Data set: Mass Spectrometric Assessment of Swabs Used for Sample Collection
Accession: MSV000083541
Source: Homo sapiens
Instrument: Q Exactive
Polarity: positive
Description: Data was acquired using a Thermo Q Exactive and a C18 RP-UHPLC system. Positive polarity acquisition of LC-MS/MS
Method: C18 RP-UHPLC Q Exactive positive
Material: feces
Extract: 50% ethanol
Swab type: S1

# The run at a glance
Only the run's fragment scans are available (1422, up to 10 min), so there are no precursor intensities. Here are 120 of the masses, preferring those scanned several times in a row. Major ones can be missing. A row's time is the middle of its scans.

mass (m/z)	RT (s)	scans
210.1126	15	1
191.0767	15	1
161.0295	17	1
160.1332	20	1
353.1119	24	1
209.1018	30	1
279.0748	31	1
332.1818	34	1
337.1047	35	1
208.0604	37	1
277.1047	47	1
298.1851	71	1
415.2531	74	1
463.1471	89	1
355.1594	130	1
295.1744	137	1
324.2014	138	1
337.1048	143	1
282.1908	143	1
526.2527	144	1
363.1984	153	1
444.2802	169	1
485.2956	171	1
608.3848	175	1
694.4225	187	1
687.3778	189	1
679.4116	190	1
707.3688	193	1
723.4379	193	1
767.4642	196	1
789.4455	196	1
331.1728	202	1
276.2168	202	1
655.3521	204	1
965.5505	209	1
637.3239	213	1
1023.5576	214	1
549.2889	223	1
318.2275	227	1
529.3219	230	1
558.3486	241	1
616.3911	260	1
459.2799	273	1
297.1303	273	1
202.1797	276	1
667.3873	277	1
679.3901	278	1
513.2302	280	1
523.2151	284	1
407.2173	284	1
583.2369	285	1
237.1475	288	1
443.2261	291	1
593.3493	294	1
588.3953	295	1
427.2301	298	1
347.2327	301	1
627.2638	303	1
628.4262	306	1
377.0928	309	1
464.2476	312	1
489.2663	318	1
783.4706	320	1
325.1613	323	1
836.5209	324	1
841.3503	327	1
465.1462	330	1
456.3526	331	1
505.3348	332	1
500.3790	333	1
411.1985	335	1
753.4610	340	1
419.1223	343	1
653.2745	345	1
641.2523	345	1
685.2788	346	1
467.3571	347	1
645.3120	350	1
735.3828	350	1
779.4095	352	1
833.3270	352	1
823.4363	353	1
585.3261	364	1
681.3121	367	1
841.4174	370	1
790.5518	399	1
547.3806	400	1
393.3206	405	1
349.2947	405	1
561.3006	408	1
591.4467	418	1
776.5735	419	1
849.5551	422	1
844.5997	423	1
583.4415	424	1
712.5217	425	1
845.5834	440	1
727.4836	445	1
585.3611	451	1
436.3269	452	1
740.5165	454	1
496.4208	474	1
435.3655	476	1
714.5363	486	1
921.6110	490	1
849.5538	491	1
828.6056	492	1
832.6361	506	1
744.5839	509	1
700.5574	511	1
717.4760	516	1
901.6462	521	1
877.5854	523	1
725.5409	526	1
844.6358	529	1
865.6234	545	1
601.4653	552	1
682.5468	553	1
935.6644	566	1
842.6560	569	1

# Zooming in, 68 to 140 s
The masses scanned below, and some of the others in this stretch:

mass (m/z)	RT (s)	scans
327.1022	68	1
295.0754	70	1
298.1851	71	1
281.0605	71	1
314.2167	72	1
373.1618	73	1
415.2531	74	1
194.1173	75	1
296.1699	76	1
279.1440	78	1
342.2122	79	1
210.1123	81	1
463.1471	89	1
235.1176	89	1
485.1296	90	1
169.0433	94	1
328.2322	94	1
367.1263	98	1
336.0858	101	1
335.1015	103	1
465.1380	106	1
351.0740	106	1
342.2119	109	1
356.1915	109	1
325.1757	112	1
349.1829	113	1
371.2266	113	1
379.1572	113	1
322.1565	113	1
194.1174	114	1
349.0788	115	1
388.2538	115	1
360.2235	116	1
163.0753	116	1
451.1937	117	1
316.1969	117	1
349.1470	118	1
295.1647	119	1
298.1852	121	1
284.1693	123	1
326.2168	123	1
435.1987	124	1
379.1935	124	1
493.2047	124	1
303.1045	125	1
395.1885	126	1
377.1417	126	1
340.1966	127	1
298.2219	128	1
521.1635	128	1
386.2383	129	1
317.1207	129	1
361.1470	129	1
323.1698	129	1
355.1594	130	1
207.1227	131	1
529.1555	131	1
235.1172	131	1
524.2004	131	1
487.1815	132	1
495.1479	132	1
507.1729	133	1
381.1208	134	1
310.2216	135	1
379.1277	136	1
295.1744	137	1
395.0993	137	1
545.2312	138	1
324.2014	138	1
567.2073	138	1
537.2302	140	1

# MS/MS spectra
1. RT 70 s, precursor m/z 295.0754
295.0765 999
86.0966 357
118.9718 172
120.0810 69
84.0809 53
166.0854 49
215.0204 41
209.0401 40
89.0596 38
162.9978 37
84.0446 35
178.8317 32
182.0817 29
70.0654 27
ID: Small ions: 120.0810 C8H10N+, 89.0596 C4H9O2+, 86.0966 C5H12N+, 84.0809 C5H10N+, 84.0446 C4H6NO+. Often a marker: 120.0810 (phenylalanine immonium), 86.0966 (leucine or isoleucine immonium); isomers are possible.

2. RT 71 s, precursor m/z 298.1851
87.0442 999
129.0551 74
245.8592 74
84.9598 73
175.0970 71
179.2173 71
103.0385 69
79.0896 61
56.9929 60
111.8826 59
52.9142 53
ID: Best ion formula, uncertain: C12H28NO7+. A better scan would help confirm this.
Ranked candidates for C12H24O7 [M+NH4]+: CCOC(=O)COCCOCCOCCOCCO (0.30); other (0.70)

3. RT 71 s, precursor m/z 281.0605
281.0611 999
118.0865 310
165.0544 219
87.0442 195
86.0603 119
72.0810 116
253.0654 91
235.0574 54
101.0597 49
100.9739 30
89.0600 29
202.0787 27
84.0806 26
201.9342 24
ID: Mass differences fit CO to 253.0654. Small ions: 101.0597 C5H9O2+, 89.0600 C4H9O2+, 87.0442 C4H7O2+, 86.0603 C4H8NO+, 72.0810 C4H10N+.

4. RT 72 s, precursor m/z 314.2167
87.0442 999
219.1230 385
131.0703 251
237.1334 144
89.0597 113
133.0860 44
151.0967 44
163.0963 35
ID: Best ion formula, uncertain: C13H32NO7+. This spectrum alone may not be enough to confirm it.
Ranked candidates for C13H28O7 [M+NH4]+: hexaethylene glycol monomethyl ether, COCCOCCOCCOCCOCCOCCO (0.21); OCCCOCCOCCOCCOCCOCCO (0.04); other (0.75)

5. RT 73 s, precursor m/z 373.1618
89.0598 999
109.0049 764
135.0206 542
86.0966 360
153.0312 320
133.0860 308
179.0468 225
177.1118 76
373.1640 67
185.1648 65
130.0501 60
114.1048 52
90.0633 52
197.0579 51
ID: Small ions: 130.0501 C5H8NO3+, 89.0598 C4H9O2+, 86.0966 C5H12N+. Often a marker: 89.0598 (polyethylene glycol unit), 86.0966 (leucine or isoleucine immonium); isomers are possible.

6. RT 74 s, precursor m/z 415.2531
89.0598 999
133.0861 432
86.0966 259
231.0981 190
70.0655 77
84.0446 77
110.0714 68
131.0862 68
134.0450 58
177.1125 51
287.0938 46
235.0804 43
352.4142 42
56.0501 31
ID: Small ions: 110.0714 C5H8N3+, 89.0598 C4H9O2+, 86.0966 C5H12N+, 84.0446 C4H6NO+, 70.0655 C4H8N+. Often a marker: 89.0598 (polyethylene glycol unit), 86.0966 (leucine or isoleucine immonium); isomers are possible.

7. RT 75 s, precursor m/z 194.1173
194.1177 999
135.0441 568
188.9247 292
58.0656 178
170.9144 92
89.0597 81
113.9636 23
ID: Assigned product ions: 135.0441 C8H7O2+, 58.0656 C3H8N+. Likely formula C11H16NO2 ([M]+, ion C11H16NO2+). Likely class: Benzene and substituted derivatives.
Ranked candidates for C11H16NO2 [M]+: (4-carboxyphenyl)methyl-trimethylazanium, C[N+](C)(C)Cc1ccc(C(=O)O)cc1 (0.51); (3-carboxyphenyl)methyl-trimethylazanium, C[N+](C)(C)Cc1cccc(C(=O)O)c1 (0.03); other (0.46)

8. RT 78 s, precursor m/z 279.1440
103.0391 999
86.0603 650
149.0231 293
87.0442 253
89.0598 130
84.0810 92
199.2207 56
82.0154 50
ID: Fragment formulas: 149.0231 C8H5O3+, 103.0391 C4H7O3+, 89.0598 C4H9O2+, 87.0442 C4H7O2+. Best ion formula, uncertain: C12H23O7+.
Ranked candidates for C12H22O7 [M+H]+: 1,4,7,10,13,16-hexaoxacyclooctadecan-2-one, O=C1COCCOCCOCCOCCOCCO1 (0.43); other (0.57)

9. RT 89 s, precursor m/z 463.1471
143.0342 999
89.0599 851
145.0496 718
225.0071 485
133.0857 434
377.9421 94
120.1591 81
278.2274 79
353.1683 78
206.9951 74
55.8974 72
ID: Assigned ions: 143.0342 C6H7O4+, 89.0599 C4H9O2+. [M+H]+ of C16H30O13S; a weak lead is O=C(O)CC(C(=O)OCCOCCOCCOCCOCCOCCO)S(=O)(=O)O or something close to it.
Ranked candidates for C16H30O13S [M+H]+: O=C(O)CC(C(=O)OCCOCCOCCOCCOCCOCCO)S(=O)(=O)O (0.32); O=C(CC(C(=O)O)S(=O)(=O)O)OCCOCCOCCOCCOCCOCCO (in silico) (0.03); other (0.65)

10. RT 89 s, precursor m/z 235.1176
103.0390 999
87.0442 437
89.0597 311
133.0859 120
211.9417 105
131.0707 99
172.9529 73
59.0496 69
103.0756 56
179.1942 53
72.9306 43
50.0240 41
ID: Likely formula C10H18O6 ([M+H]+, ion C10H19O6+).
Ranked candidates: O=C1COCCOCCOCCOCCO1 as [M+H]+ (in silico) (0.12); O=C(CO)OCCOCCOCCOCCO as [M+H-H2O]+ (0.05); other (0.83)

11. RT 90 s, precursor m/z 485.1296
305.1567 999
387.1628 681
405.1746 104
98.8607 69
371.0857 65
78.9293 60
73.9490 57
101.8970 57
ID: Appears at about the same time as scan 9, and together they fit one molecule, C16H30O13S, as [M+H]+ there and [M+Na]+ here. The ion is then C16H30NaO13S+.

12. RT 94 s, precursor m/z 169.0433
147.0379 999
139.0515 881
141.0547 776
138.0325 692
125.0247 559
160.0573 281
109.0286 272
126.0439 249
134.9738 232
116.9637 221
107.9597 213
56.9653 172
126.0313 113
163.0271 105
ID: No confident match or formula.

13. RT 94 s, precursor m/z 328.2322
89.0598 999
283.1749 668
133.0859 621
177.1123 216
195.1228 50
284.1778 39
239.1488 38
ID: Peaks explained: 283.1749 C12H27O7+, 195.1228 C8H19O5+, 89.0598 C4H9O2+. Tentatively CCOCCOCCOCCOCCOCCOCCO (C14H30O7, [M+NH4]+). Likely class: Organooxygen compounds.
Ranked candidates for C14H30O7 [M+NH4]+: CCOCCOCCOCCOCCOCCOCCO (0.63); other (0.37)

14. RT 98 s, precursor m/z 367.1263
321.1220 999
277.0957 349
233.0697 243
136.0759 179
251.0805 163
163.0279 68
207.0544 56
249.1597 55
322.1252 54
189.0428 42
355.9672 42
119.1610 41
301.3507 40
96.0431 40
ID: Mass differences fit CH2O2 to 321.1220. Small ions: 136.0759 C8H10NO+. Often a marker: 136.0759 (tyrosine immonium); isomers are possible.

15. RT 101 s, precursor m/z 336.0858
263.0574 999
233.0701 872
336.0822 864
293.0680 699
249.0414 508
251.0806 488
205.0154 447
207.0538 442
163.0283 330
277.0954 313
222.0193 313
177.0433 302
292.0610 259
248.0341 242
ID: Reads as metal adduct ion.

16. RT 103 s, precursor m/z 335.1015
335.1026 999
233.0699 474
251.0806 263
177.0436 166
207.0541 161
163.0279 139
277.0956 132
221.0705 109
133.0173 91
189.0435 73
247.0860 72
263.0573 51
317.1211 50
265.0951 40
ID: Reads as metal adduct ion.

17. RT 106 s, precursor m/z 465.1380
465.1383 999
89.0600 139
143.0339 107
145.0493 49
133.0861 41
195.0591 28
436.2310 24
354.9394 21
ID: Candidate ion formulas, none certain: C22H25O11+, score 0.82. Small ions: 89.0600 C4H9O2+. Often a marker: 89.0600 (polyethylene glycol unit); isomers are possible.

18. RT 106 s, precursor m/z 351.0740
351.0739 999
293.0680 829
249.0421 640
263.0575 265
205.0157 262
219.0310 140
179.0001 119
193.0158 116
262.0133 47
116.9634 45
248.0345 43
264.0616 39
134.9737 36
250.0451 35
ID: Probably not a sample metabolite as such: iron adduct ion, FeC12H23O8+.

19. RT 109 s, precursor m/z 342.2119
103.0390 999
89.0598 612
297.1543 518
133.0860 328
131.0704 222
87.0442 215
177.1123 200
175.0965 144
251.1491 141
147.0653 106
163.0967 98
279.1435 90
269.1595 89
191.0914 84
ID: Peaks explained: 103.0390 C4H7O3+, 89.0598 C4H9O2+. [M+NH4]+ of C14H28O8; a weak lead is CCOC(=O)COCCOCCOCCOCCOCCO or something close to it.
Ranked candidates for C14H28O8 [M+NH4]+: CCOC(=O)COCCOCCOCCOCCOCCO (0.42); other (0.58)

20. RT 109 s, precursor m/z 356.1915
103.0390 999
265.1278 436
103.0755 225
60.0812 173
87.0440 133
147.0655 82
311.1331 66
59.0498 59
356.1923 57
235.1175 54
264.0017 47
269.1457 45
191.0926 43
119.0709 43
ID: Peaks explained: 265.1278 C11H21O7+, 103.0755 C5H11O2+, 103.0390 C4H7O3+, 87.0440 C4H7O2+. Tentatively CCOC(=O)COCCOCCOCCOCCOCC(=O)O (C14H26O9, [M+NH4]+).
Ranked candidates for C14H26O9 [M+NH4]+: CCOC(=O)COCCOCCOCCOCCOCC(=O)O (0.68); other (0.32)

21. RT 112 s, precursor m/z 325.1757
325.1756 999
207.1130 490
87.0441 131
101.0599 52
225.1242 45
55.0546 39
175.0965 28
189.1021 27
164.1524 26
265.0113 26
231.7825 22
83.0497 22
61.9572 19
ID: Candidate ion formulas, none certain: C16H25N2O5+, score 0.81. If right, neutral C16H24N2O5, [M+H]+. Assuming C16H25N2O5+: assigned product ions: 207.1130 C11H15N2O2+, 101.0599 C5H9O2+, 87.0441 C4H7O2+.

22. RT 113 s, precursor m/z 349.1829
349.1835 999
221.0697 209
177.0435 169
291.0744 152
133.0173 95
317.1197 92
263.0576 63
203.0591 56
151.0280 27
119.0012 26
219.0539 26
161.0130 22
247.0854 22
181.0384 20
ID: Ion formula C14H30NaO8+; adduct and structure open. Another ion of the same compound would help confirm this.

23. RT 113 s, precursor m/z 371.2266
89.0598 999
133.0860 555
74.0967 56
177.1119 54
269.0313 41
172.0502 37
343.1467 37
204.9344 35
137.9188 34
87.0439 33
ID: Tentatively Octaethylene glycol, OCCOCCOCCOCCOCCOCCOCCOCCO (C16H34O9, [M+H]+). Likely class: Organooxygen compounds.
Ranked candidates for C16H34O9 [M+H]+: Octaethylene glycol, OCCOCCOCCOCCOCCOCCOCCOCCO (0.64); other (0.36)

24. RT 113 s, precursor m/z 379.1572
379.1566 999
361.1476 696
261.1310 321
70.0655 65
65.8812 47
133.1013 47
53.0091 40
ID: Ion formula C14H28NaO10+; adduct and structure open. A better scan would help confirm this.

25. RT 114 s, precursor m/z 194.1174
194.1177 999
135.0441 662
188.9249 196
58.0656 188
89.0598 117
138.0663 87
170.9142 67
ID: Assigned product ions: 135.0441 C8H7O2+, 58.0656 C3H8N+. Likely formula C11H16NO2 ([M]+, ion C11H16NO2+).
Ranked candidates for C11H16NO2 [M]+: (4-carboxyphenyl)methyl-trimethylazanium, C[N+](C)(C)Cc1ccc(C(=O)O)cc1 (0.50); (3-carboxyphenyl)methyl-trimethylazanium, C[N+](C)(C)Cc1cccc(C(=O)O)c1 (0.03); other (0.47)

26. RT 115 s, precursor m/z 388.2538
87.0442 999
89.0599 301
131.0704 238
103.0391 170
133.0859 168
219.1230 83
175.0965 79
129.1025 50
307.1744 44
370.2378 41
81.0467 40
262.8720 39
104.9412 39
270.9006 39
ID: Appears at about the same time as scan 23, and together they fit one molecule, C16H34O9, as [M+H]+ there and [M+NH4]+ here. Assigned product ions: 89.0599 C4H9O2+, 87.0442 C4H7O2+. Tentatively Octaethylene glycol, OCCOCCOCCOCCOCCOCCOCCOCCO (C16H34O9, [M+NH4]+).
Ranked candidates for C16H34O9 [M+NH4]+: Octaethylene glycol, OCCOCCOCCOCCOCCOCCOCCOCCO (0.63); other (0.37)

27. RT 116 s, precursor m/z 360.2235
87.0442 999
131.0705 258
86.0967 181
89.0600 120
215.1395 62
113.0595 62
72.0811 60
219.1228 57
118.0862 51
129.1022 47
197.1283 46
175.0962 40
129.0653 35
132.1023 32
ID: Small ions: 131.0705 C6H11O3+, 113.0595 C6H9O2+, 89.0600 C4H9O2+, 87.0442 C4H7O2+, 86.0967 C5H12N+. Often a marker: 86.0967 (leucine or isoleucine immonium); isomers are possible.

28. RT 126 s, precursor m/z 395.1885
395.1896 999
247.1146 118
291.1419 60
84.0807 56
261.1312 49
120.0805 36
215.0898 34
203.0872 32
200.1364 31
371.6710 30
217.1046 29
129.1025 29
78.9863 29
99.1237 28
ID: Small ions: 129.1025 C6H13N2O+, 120.0805 C8H10N+, 84.0807 C5H10N+. Often a marker: 120.0805 (phenylalanine immonium), 84.0807 (lysine or pipecolate immonium); isomers are possible.

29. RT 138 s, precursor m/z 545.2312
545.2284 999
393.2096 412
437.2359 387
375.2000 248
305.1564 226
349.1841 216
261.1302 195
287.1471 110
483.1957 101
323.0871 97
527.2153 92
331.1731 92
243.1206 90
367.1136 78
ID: Candidate ion formulas, none certain: C28H37N2O7S+, score 0.25.

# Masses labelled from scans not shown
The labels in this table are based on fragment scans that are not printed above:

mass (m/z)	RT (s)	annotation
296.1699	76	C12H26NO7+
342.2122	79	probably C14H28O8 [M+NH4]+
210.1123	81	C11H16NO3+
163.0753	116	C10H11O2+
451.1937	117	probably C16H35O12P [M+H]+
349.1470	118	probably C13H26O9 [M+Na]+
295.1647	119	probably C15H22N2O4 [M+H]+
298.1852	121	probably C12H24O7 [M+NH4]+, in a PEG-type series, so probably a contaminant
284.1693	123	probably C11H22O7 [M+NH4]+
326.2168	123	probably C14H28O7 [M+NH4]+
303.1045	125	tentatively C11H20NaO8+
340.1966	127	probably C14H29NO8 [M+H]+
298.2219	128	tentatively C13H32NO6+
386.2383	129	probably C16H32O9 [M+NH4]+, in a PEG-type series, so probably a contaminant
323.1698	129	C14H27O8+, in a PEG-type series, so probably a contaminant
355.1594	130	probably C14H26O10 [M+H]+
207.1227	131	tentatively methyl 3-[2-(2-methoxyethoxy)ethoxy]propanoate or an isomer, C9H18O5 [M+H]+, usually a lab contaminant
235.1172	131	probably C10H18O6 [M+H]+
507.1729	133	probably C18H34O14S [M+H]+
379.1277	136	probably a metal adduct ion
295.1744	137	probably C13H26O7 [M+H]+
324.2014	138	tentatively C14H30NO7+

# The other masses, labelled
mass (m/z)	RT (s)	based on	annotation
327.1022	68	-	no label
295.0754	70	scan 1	no label
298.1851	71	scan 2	tentatively C12H28NO7+
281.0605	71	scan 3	no label
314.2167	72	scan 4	tentatively C13H32NO7+
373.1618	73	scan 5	no label
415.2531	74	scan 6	no label
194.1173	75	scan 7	probably C11H16NO2 [M]+
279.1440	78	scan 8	tentatively C12H23O7+
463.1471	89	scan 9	tentatively O=C(O)CC(C(=O)OCCOCCOCCOCCOCCOCCO)S(=O)(=O)O or an isomer, C16H30O13S [M+H]+, usually a lab contaminant
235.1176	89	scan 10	probably C10H18O6 [M+H]+
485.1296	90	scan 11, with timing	probably [M+Na]+ of the molecule that gives 463.1471 (tentatively O=C(O)CC(C(=O)OCCOCCOCCOCCOCCOCCO)S(=O)(=O)O or an isomer), usually a lab contaminant
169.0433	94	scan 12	no label
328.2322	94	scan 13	tentatively CCOCCOCCOCCOCCOCCOCCO, C14H30O7 [M+NH4]+, usually a lab contaminant
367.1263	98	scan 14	no label
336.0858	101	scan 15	probably a metal adduct ion
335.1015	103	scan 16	probably a metal adduct ion
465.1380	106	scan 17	no label
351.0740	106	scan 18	probably an iron adduct ion
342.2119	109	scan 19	tentatively CCOC(=O)COCCOCCOCCOCCOCCO or an isomer, C14H28O8 [M+NH4]+, usually a lab contaminant
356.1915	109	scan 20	tentatively CCOC(=O)COCCOCCOCCOCCOCC(=O)O, C14H26O9 [M+NH4]+, usually a lab contaminant
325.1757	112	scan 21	no label
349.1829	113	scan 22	probably C14H30NaO8+
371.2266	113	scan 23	tentatively Octaethylene glycol, C16H34O9 [M+H]+, usually a lab contaminant
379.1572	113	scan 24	probably C14H28NaO10+
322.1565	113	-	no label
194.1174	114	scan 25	probably C11H16NO2 [M]+
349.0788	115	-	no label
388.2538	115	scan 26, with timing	probably [M+NH4]+ of the molecule that gives 371.2266 (tentatively Octaethylene glycol), usually a lab contaminant
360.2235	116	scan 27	no label
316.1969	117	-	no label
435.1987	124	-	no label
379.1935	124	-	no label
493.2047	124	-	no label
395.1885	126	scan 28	no label
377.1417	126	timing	probably [M+Na]+ of the molecule that gives 355.1594 (C14H26O10)
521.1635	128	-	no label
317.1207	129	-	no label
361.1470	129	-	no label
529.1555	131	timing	probably [M+Na]+ of the molecule that gives 507.1729 (C18H34O14S)
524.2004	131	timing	probably [M+NH4]+ of the molecule that gives 507.1729 (C18H34O14S)
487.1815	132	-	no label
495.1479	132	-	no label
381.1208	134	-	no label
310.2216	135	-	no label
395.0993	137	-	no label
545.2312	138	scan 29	no label
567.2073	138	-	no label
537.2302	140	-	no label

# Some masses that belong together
- At 89 s, 2 masses probably come from one molecule, tentatively O=C(O)CC(C(=O)OCCOCCOCCOCCOCCOCCO)S(=O)(=O)O or an isomer (C16H30O13S), usually a lab contaminant: 463.1471 [M+H]+ and 485.1296 [M+Na]+.
- At 113 s, 2 masses probably come from one molecule, tentatively Octaethylene glycol (C16H34O9), usually a lab contaminant: 371.2266 [M+H]+ and 388.2538 [M+NH4]+.
- At 130 s, 2 masses probably come from one molecule, C14H26O10: 355.1594 [M+H]+ and 377.1417 [M+Na]+.
- At 133 s, 3 masses probably come from one molecule, C18H34O14S: 507.1729 [M+H]+, 529.1555 [M+Na]+ and 524.2004 [M+NH4]+.